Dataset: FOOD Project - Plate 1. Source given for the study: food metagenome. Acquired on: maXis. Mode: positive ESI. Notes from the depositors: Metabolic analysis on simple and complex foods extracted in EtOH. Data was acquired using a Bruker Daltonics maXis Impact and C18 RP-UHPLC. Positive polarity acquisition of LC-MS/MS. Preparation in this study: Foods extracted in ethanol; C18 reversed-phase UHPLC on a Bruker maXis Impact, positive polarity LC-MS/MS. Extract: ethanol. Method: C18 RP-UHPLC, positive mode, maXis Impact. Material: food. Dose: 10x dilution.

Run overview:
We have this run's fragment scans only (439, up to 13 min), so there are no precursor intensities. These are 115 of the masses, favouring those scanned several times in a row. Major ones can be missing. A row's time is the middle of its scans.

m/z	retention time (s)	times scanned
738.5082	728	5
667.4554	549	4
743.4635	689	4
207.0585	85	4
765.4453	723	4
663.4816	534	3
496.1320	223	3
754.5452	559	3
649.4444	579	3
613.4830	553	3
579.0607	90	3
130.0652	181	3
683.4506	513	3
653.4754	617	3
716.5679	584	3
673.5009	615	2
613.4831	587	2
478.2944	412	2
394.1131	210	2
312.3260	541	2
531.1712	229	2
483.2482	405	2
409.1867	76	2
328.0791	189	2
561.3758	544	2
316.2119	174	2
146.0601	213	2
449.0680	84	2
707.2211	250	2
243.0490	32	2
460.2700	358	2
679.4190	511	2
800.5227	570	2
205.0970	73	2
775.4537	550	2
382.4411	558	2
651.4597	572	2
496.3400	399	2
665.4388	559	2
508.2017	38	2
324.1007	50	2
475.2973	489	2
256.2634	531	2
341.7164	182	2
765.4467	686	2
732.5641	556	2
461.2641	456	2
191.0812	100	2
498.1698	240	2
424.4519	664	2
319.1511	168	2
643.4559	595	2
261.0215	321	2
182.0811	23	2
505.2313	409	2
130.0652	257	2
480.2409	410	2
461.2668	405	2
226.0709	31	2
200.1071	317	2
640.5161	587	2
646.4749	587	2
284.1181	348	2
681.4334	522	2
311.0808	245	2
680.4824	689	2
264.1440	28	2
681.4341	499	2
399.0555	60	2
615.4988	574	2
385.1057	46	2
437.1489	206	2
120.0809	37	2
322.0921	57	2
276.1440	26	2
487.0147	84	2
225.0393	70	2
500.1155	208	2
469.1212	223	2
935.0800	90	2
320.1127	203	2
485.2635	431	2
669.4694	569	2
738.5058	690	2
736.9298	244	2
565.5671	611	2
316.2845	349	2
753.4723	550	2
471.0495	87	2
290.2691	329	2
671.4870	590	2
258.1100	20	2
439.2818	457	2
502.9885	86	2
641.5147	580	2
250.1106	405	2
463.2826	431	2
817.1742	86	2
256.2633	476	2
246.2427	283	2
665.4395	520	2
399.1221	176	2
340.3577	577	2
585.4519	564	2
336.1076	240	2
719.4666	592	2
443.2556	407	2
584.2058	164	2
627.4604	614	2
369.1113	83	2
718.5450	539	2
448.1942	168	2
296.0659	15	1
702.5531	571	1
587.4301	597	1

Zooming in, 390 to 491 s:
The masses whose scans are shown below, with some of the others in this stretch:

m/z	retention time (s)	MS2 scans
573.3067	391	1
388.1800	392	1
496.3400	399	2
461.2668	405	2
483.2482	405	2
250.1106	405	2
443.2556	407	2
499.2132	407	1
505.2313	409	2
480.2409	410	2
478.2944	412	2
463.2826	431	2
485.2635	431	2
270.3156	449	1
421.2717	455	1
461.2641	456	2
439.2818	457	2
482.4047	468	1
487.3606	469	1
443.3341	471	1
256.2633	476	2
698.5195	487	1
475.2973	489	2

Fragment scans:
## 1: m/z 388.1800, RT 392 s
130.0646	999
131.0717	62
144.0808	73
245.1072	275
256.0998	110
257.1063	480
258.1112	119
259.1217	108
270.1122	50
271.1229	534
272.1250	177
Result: Ion C27H22N3+, likely [M+H]+ of C27H21N3; structure open. (p = 0.97). Likely class: Indoles and derivatives.
Peak formulas, by exact mass: 130.0646 C9H8N+ | 144.0808 C10H10N+ | 245.1072 C17H13N2+ (C10H9N lost) | 256.0998 C18H12N2+• | 257.1063 C18H13N2+ (C9H9N lost) | 271.1229 C19H15N2+ (C8H7N lost)
Possible structures for C27H21N3 [M+H]+ (probability): HHCTI, c1ccc2c3c([nH]c2c1)Cc1c([nH]c2ccccc12)Cc1c([nH]c2ccccc12)C3: 15% | 3-[1,2-bis(1H-indol-3-yl)cyclopropyl]-1H-indole, c1ccc2c(C3CC3(c3c[nH]c4ccccc34)c3c[nH]c4ccccc34)c[nH]c2c1: 9% | c1ccc2c(C3CC(c4c[nH]c5ccccc45)c4c3[nH]c3ccccc43)c[nH]c2c1: 5% | 3-[3,3-bis(1H-indol-3-yl)propylidene]indole, C1=Nc2ccccc2C1=CCC(c1c[nH]c2ccccc12)c1c[nH]c2ccccc12: 4% | none of these: 67%

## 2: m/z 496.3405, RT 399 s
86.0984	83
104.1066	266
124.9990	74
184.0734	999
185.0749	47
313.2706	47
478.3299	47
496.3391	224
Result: [M+H]+ of LPC 16:0, C24H50NO7P (rule-based lipid annotation).
Peak formulas, by exact mass: 104.1066 C5H14NO+ | 124.9990 C2H6O4P+ | 184.0734 C5H15NO4P+ | 478.3299 C24H49NO6P+ (H2O lost) | 496.3391 C24H51NO7P+ precursor

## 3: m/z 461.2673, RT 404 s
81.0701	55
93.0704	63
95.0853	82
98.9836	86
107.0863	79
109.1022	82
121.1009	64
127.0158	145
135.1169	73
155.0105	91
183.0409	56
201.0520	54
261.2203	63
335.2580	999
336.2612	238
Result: Ion C23H42O7P+, likely [M+H]+ of C23H41O7P; structure open. (p = 1.00). Likely class: Glycerophospholipids.
Peak formulas, by exact mass: 81.0701 C6H9+ | 93.0704 C7H9+ | 95.0853 C7H11+ | 98.9836 H4O4P+ | 107.0863 C8H11+ | 109.1022 C8H13+ | 121.1009 C9H13+ | 127.0158 C2H8O4P+ | 135.1169 C10H15+ | 155.0105 C3H8O5P+ | 183.0409 C5H12O5P+ | 201.0520 C5H14O6P+ | 261.2203 C18H29O+ | 335.2580 C21H35O3+ (C2H7O4P lost)
Possible structures for C23H41O7P [M+H]+ (probability): CCC=CCC=CCC=CCCCCCCCC(=O)OCC(O)COP(=O)(O)OCC: 44% | CCC=CCC=CCC=CCCCCCCCC(=O)OC(CO)COP(=O)(O)OCC (in silico): 4% | none of these: 52%

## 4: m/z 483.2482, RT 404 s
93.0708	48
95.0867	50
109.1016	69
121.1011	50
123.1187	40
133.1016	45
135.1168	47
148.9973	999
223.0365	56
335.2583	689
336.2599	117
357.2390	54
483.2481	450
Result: Elutes with scan 3, and the two masses fit one molecule, C23H41O7P, as [M+H]+ there and [M+Na]+ here. That would make the ion C23H41NaO7P+.
Peak formulas, by exact mass: 93.0708 C7H9+ | 109.1016 C8H13+ | 121.1011 C9H13+ | 133.1016 C10H13+ | 135.1168 C10H15+ | 148.9973 C2H7NaO4P+ | 335.2583 C21H35O3+ (C2H6NaO4P lost) | 483.2481 C23H41NaO7P+ precursor
Possible structures for C23H41O7P [M+Na]+ (probability): CCC=CCC=CCC=CCCCCCCCC(=O)OCC(O)COP(=O)(O)OCC: 43% | CCC=CCC=CCC=CCCCCCCCC(=O)OC(CO)COP(=O)(O)OCC (in silico): 3% | none of these: 54%

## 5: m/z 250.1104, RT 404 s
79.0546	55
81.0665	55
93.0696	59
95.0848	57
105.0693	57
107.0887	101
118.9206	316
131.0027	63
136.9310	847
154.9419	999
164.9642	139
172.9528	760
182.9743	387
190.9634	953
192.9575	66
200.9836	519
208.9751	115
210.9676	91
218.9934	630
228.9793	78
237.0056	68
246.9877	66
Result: Low-mass fragments fit 105.0693 C8H9+, 93.0696 C7H9+, 79.0546 C6H7+.

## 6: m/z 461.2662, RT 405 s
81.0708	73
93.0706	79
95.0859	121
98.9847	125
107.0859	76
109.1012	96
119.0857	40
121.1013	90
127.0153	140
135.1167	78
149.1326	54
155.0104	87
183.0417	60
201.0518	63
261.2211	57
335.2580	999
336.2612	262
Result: Ion C23H42O7P+, likely [M+H]+ of C23H41O7P; structure open. (p = 1.00). Likely class: Glycerophospholipids.
Peak formulas, by exact mass: 81.0708 C6H9+ | 93.0706 C7H9+ | 95.0859 C7H11+ | 98.9847 H4O4P+ | 107.0859 C8H11+ | 109.1012 C8H13+ | 119.0857 C9H11+ | 121.1013 C9H13+ | 127.0153 C2H8O4P+ | 135.1167 C10H15+ | 149.1326 C11H17+ | 155.0104 C3H8O5P+ | 183.0417 C5H12O5P+ | 201.0518 C5H14O6P+ | 261.2211 C18H29O+ | 335.2580 C21H35O3+ (C2H7O4P lost)
Possible structures for C23H41O7P [M+H]+ (probability): CCC=CCC=CCC=CCCCCCCCC(=O)OCC(O)COP(=O)(O)OCC: 44% | CCC=CCC=CCC=CCCCCCCCC(=O)OC(CO)COP(=O)(O)OCC (in silico): 4% | none of these: 52%

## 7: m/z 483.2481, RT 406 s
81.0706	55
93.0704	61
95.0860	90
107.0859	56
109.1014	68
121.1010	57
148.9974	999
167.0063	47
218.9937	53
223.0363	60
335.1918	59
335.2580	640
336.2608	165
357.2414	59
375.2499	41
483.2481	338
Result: Elutes with scan 3, and the two masses fit one molecule, C23H41O7P, as [M+H]+ there and [M+Na]+ here. That would make the ion C23H41NaO7P+.
Peak formulas, by exact mass: 81.0706 C6H9+ | 93.0704 C7H9+ | 95.0860 C7H11+ | 107.0859 C8H11+ | 109.1014 C8H13+ | 121.1010 C9H13+ | 148.9974 C2H7NaO4P+ | 335.2580 C21H35O3+ (C2H6NaO4P lost) | 375.2499 C21H36NaO4+ (C2H5O3P lost) | 483.2481 C23H41NaO7P+ precursor
Possible structures for C23H41O7P [M+Na]+ (probability): CCC=CCC=CCC=CCCCCCCCC(=O)OCC(O)COP(=O)(O)OCC: 43% | CCC=CCC=CCC=CCCCCCCCC(=O)OC(CO)COP(=O)(O)OCC (in silico): 3% | none of these: 54%

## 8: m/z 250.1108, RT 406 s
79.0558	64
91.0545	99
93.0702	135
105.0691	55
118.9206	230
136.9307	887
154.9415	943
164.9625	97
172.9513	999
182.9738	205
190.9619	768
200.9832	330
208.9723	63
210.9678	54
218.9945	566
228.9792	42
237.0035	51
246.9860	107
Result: Low-mass fragments fit 93.0702 C7H9+, 91.0545 C7H7+.

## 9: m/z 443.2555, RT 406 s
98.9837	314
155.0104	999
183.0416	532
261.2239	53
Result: Appears at about the same time as scan 3, and the two masses fit one molecule, C23H41O7P, as [M+H]+ there and [M+H-H2O]+ here. So this ion is probably C23H40O6P+.
Peak formulas, by exact mass: 98.9837 H4O4P+ | 155.0104 C3H8O5P+ | 183.0416 C5H12O5P+

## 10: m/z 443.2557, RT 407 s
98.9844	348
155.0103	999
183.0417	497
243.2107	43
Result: Comes out with scan 3, and the two masses fit one molecule, C23H41O7P, as [M+H]+ there and [M+H-H2O]+ here. The ion is then C23H40O6P+.
Peak formulas, by exact mass: 98.9844 H4O4P+ | 155.0103 C3H8O5P+ | 183.0417 C5H12O5P+ | 243.2107 C18H27+

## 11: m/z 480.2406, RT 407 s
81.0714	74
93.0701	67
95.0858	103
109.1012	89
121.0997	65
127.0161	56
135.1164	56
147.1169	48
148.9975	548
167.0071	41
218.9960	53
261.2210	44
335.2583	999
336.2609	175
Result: Low-mass fragments fit 135.1164 C10H15+, 109.1012 C8H13+, 95.0858 C7H11+, 93.0701 C7H9+.

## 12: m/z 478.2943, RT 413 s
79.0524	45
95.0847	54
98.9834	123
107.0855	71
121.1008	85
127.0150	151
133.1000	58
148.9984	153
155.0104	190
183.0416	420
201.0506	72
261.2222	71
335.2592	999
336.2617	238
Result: Tentatively CCC=CCC=CCC=CCCCCCCCC(=O)OCC(O)COP(=O)(O)OCC or a related isomer (C23H41O7P, [M+NH4]+). (p = 0.57).
Peak formulas, by exact mass: 95.0847 C7H11+ | 98.9834 H4O4P+ | 107.0855 C8H11+ | 121.1008 C9H13+ | 127.0150 C2H8O4P+ | 155.0104 C3H8O5P+ | 183.0416 C5H12O5P+ | 261.2222 C18H29O+ | 335.2592 C21H35O3+

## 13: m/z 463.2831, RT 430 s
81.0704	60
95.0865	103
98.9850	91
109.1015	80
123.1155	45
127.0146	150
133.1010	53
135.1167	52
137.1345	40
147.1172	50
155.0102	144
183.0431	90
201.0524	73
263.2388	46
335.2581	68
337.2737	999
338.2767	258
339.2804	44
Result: Tentatively CCCCCC=CCC=CCCCCCCCC(=O)OCC(O)COP(=O)(O)OCC or a related isomer (C23H43O7P, [M+H]+). (p = 0.52). Likely class: Glycerophospholipids.
Peak formulas, by exact mass: 81.0704 C6H9+ | 95.0865 C7H11+ | 98.9850 H4O4P+ | 109.1015 C8H13+ | 127.0146 C2H8O4P+ | 133.1010 C10H13+ | 135.1167 C10H15+ | 147.1172 C11H15+ | 155.0102 C3H8O5P+ | 201.0524 C5H14O6P+ | 335.2581 C21H35O3+ | 337.2737 C21H37O3+ (C2H7O4P lost)
Possible structures for C23H43O7P [M+H]+ (probability): CCCCCC=CCC=CCCCCCCCC(=O)OCC(O)COP(=O)(O)OCC: 41% | CCCCCC=CCC=CCCCCCCCC(=O)OC(CO)COP(=O)(O)OCC (in silico): 5% | none of these: 54%

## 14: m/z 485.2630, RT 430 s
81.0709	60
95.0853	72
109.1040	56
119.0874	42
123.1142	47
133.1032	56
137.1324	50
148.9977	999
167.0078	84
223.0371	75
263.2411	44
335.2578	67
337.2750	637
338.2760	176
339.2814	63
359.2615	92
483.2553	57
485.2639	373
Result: Elutes with scan 13, and together they fit one molecule, C23H43O7P, as [M+H]+ there and [M+Na]+ here. Tentatively CCCCCC=CCC=CCCCCCCCC(=O)OCC(O)COP(=O)(O)OCC or a related isomer (C23H43O7P, [M+Na]+). (p = 0.52). Likely class: Glycerophospholipids.
Peak formulas, by exact mass: 95.0853 C7H11+ | 137.1324 C10H17+ | 148.9977 C2H7NaO4P+ | 167.0078 C2H9NaO5P+ | 335.2578 C21H35O3+ | 337.2750 C21H37O3+ (C2H6NaO4P lost) | 485.2639 C23H43NaO7P+ precursor
Possible structures for C23H43O7P [M+Na]+ (probability): CCCCCC=CCC=CCCCCCCCC(=O)OCC(O)COP(=O)(O)OCC: 35% | CCCCCC=CCC=CCCCCCCCC(=O)OCC(O)COP(=O)(OC)OC (in silico): 7% | none of these: 58%

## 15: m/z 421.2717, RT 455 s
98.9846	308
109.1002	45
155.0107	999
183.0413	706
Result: Ion formula probably C21H42O6P+. (p = 0.58).
Peak formulas, by exact mass: 98.9846 H4O4P+ | 109.1002 C8H13+ | 155.0107 C3H8O5P+ | 183.0413 C5H12O5P+

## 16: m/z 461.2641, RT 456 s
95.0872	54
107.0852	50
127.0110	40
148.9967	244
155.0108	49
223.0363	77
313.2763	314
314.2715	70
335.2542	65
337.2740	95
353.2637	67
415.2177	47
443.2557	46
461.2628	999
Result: Composition C21H43NaO7P+; not identified further. This ion alone may not settle the call.

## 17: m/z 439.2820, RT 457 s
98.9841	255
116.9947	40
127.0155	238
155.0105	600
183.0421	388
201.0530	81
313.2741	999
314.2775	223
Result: Tentatively CCCCCCCCCCCCCCCC(=O)OCC(O)COP(=O)(O)OCC or a related isomer (C21H43O7P, [M+H]+). (p = 0.69). Likely class: Glycerophospholipids.
Peak formulas, by exact mass: 98.9841 H4O4P+ | 127.0155 C2H8O4P+ | 155.0105 C3H8O5P+ | 183.0421 C5H12O5P+ | 201.0530 C5H14O6P+ | 313.2741 C19H37O3+ (C2H7O4P lost)

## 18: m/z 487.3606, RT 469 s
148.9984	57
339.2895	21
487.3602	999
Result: Composition C25H52NaO7+; not identified further. This ion alone may not settle the call.

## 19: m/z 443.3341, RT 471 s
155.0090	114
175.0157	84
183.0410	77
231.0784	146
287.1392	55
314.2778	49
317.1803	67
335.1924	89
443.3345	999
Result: Ion formula probably C23H48NaO6+. This ion alone may not settle the call.

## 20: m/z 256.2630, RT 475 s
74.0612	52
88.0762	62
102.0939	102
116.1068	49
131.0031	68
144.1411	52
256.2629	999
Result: Composition C16H34NO+; not identified further. This scan alone may not settle the call.

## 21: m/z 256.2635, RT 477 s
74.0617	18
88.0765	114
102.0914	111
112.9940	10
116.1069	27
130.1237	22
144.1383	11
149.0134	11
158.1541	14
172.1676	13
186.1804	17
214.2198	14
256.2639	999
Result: [M+H]+ of C16H33NO; probably amylamine-C11:0, CCCCCCCCCCC(=O)NCCCCC or a near isomer. (p = 0.74). Likely class: Fatty Acyls.
Peak formulas, by exact mass: 88.0765 C4H10NO+ (C12H24 lost) | 102.0914 C5H12NO+ (C11H22 lost) | 116.1069 C6H14NO+ (C10H20 lost) | 144.1383 C8H18NO+ (C8H16 lost) | 158.1541 C9H20NO+ (C7H14 lost) | 256.2639 C16H34NO+ precursor

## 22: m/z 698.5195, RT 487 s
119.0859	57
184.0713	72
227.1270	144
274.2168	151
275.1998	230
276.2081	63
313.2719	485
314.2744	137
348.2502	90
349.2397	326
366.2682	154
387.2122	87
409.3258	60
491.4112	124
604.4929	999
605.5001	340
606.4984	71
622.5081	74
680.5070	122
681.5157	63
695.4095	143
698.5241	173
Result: Mass differences fit H2O to 680.5070. Low-mass fragments fit 119.0859 C9H11+.

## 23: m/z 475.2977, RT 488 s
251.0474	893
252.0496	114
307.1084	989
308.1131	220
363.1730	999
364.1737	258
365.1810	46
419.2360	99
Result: Ion C28H44O4P+, likely [M+H]+ of C28H43O4P; structure open. (p = 0.90). Likely class: Organic phosphoric acids and derivatives.
Peak formulas, by exact mass: 251.0474 C12H12O4P+ | 307.1084 C16H20O4P+ (C12H24 lost) | 363.1730 C20H28O4P+ (C8H16 lost) | 419.2360 C24H36O4P+ (C4H8 lost)

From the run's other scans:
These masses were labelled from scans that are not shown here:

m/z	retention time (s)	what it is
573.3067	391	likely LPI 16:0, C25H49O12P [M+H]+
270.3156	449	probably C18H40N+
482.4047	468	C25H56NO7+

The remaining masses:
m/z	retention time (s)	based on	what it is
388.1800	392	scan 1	probably C27H21N3 [M+H]+
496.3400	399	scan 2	LPC 16:0, C24H50NO7P [M+H]+
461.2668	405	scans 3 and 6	probably C23H41O7P [M+H]+
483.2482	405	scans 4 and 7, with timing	probably [M+Na]+ of the molecule that gives 461.2668 (C23H41O7P)
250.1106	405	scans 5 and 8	unlabelled
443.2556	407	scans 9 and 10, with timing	probably [M+H-H2O]+ of the molecule that gives 461.2668 (C23H41O7P)
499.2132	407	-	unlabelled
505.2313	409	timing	probably [M+2Na-H]+ of the molecule that gives 478.2944 (tentatively CCC=CCC=CCC=CCCCCCCCC(=O)OCC(O)COP(=O)(O)OCC or an isomer)
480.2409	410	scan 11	unlabelled
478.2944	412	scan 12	tentatively CCC=CCC=CCC=CCCCCCCCC(=O)OCC(O)COP(=O)(O)OCC or an isomer, C23H41O7P [M+NH4]+
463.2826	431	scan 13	tentatively CCCCCC=CCC=CCCCCCCCC(=O)OCC(O)COP(=O)(O)OCC or an isomer, C23H43O7P [M+H]+
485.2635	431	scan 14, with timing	probably [M+Na]+ of the molecule that gives 463.2826 (tentatively CCCCCC=CCC=CCCCCCCCC(=O)OCC(O)COP(=O)(O)OCC or an isomer)
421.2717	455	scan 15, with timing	probably [M+H-H2O]+ of the molecule that gives 439.2818 (tentatively CCCCCCCCCCCCCCCC(=O)OCC(O)COP(=O)(O)OCC or an isomer)
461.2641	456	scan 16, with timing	probably [M+Na]+ of the molecule that gives 439.2818 (tentatively CCCCCCCCCCCCCCCC(=O)OCC(O)COP(=O)(O)OCC or an isomer)
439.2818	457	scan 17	tentatively CCCCCCCCCCCCCCCC(=O)OCC(O)COP(=O)(O)OCC or an isomer, C21H43O7P [M+H]+
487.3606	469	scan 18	probably C25H52NaO7+
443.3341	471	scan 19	tentatively C23H48NaO6+
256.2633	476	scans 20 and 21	likely amylamine-C11:0 or an isomer, C16H33NO [M+H]+
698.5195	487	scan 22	unlabelled
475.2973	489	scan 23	probably C28H43O4P [M+H]+

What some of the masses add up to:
- At 405 s, 3 masses probably come from one molecule, C23H41O7P: 461.2668 [M+H]+, 483.2482 [M+Na]+ and 443.2556 [M+H-H2O]+.
- At 412 s, 2 masses probably come from one molecule, tentatively CCC=CCC=CCC=CCCCCCCCC(=O)OCC(O)COP(=O)(O)OCC or an isomer (C23H41O7P): 478.2944 [M+NH4]+ and 505.2313 [M+2Na-H]+.
- At 431 s, 2 masses probably come from one molecule, tentatively CCCCCC=CCC=CCCCCCCCC(=O)OCC(O)COP(=O)(O)OCC or an isomer (C23H43O7P): 463.2826 [M+H]+ and 485.2635 [M+Na]+.
- At 457 s, 3 masses probably come from one molecule, tentatively CCCCCCCCCCCCCCCC(=O)OCC(O)COP(=O)(O)OCC or an isomer (C21H43O7P): 439.2818 [M+H]+, 461.2641 [M+Na]+ and 421.2717 [M+H-H2O]+.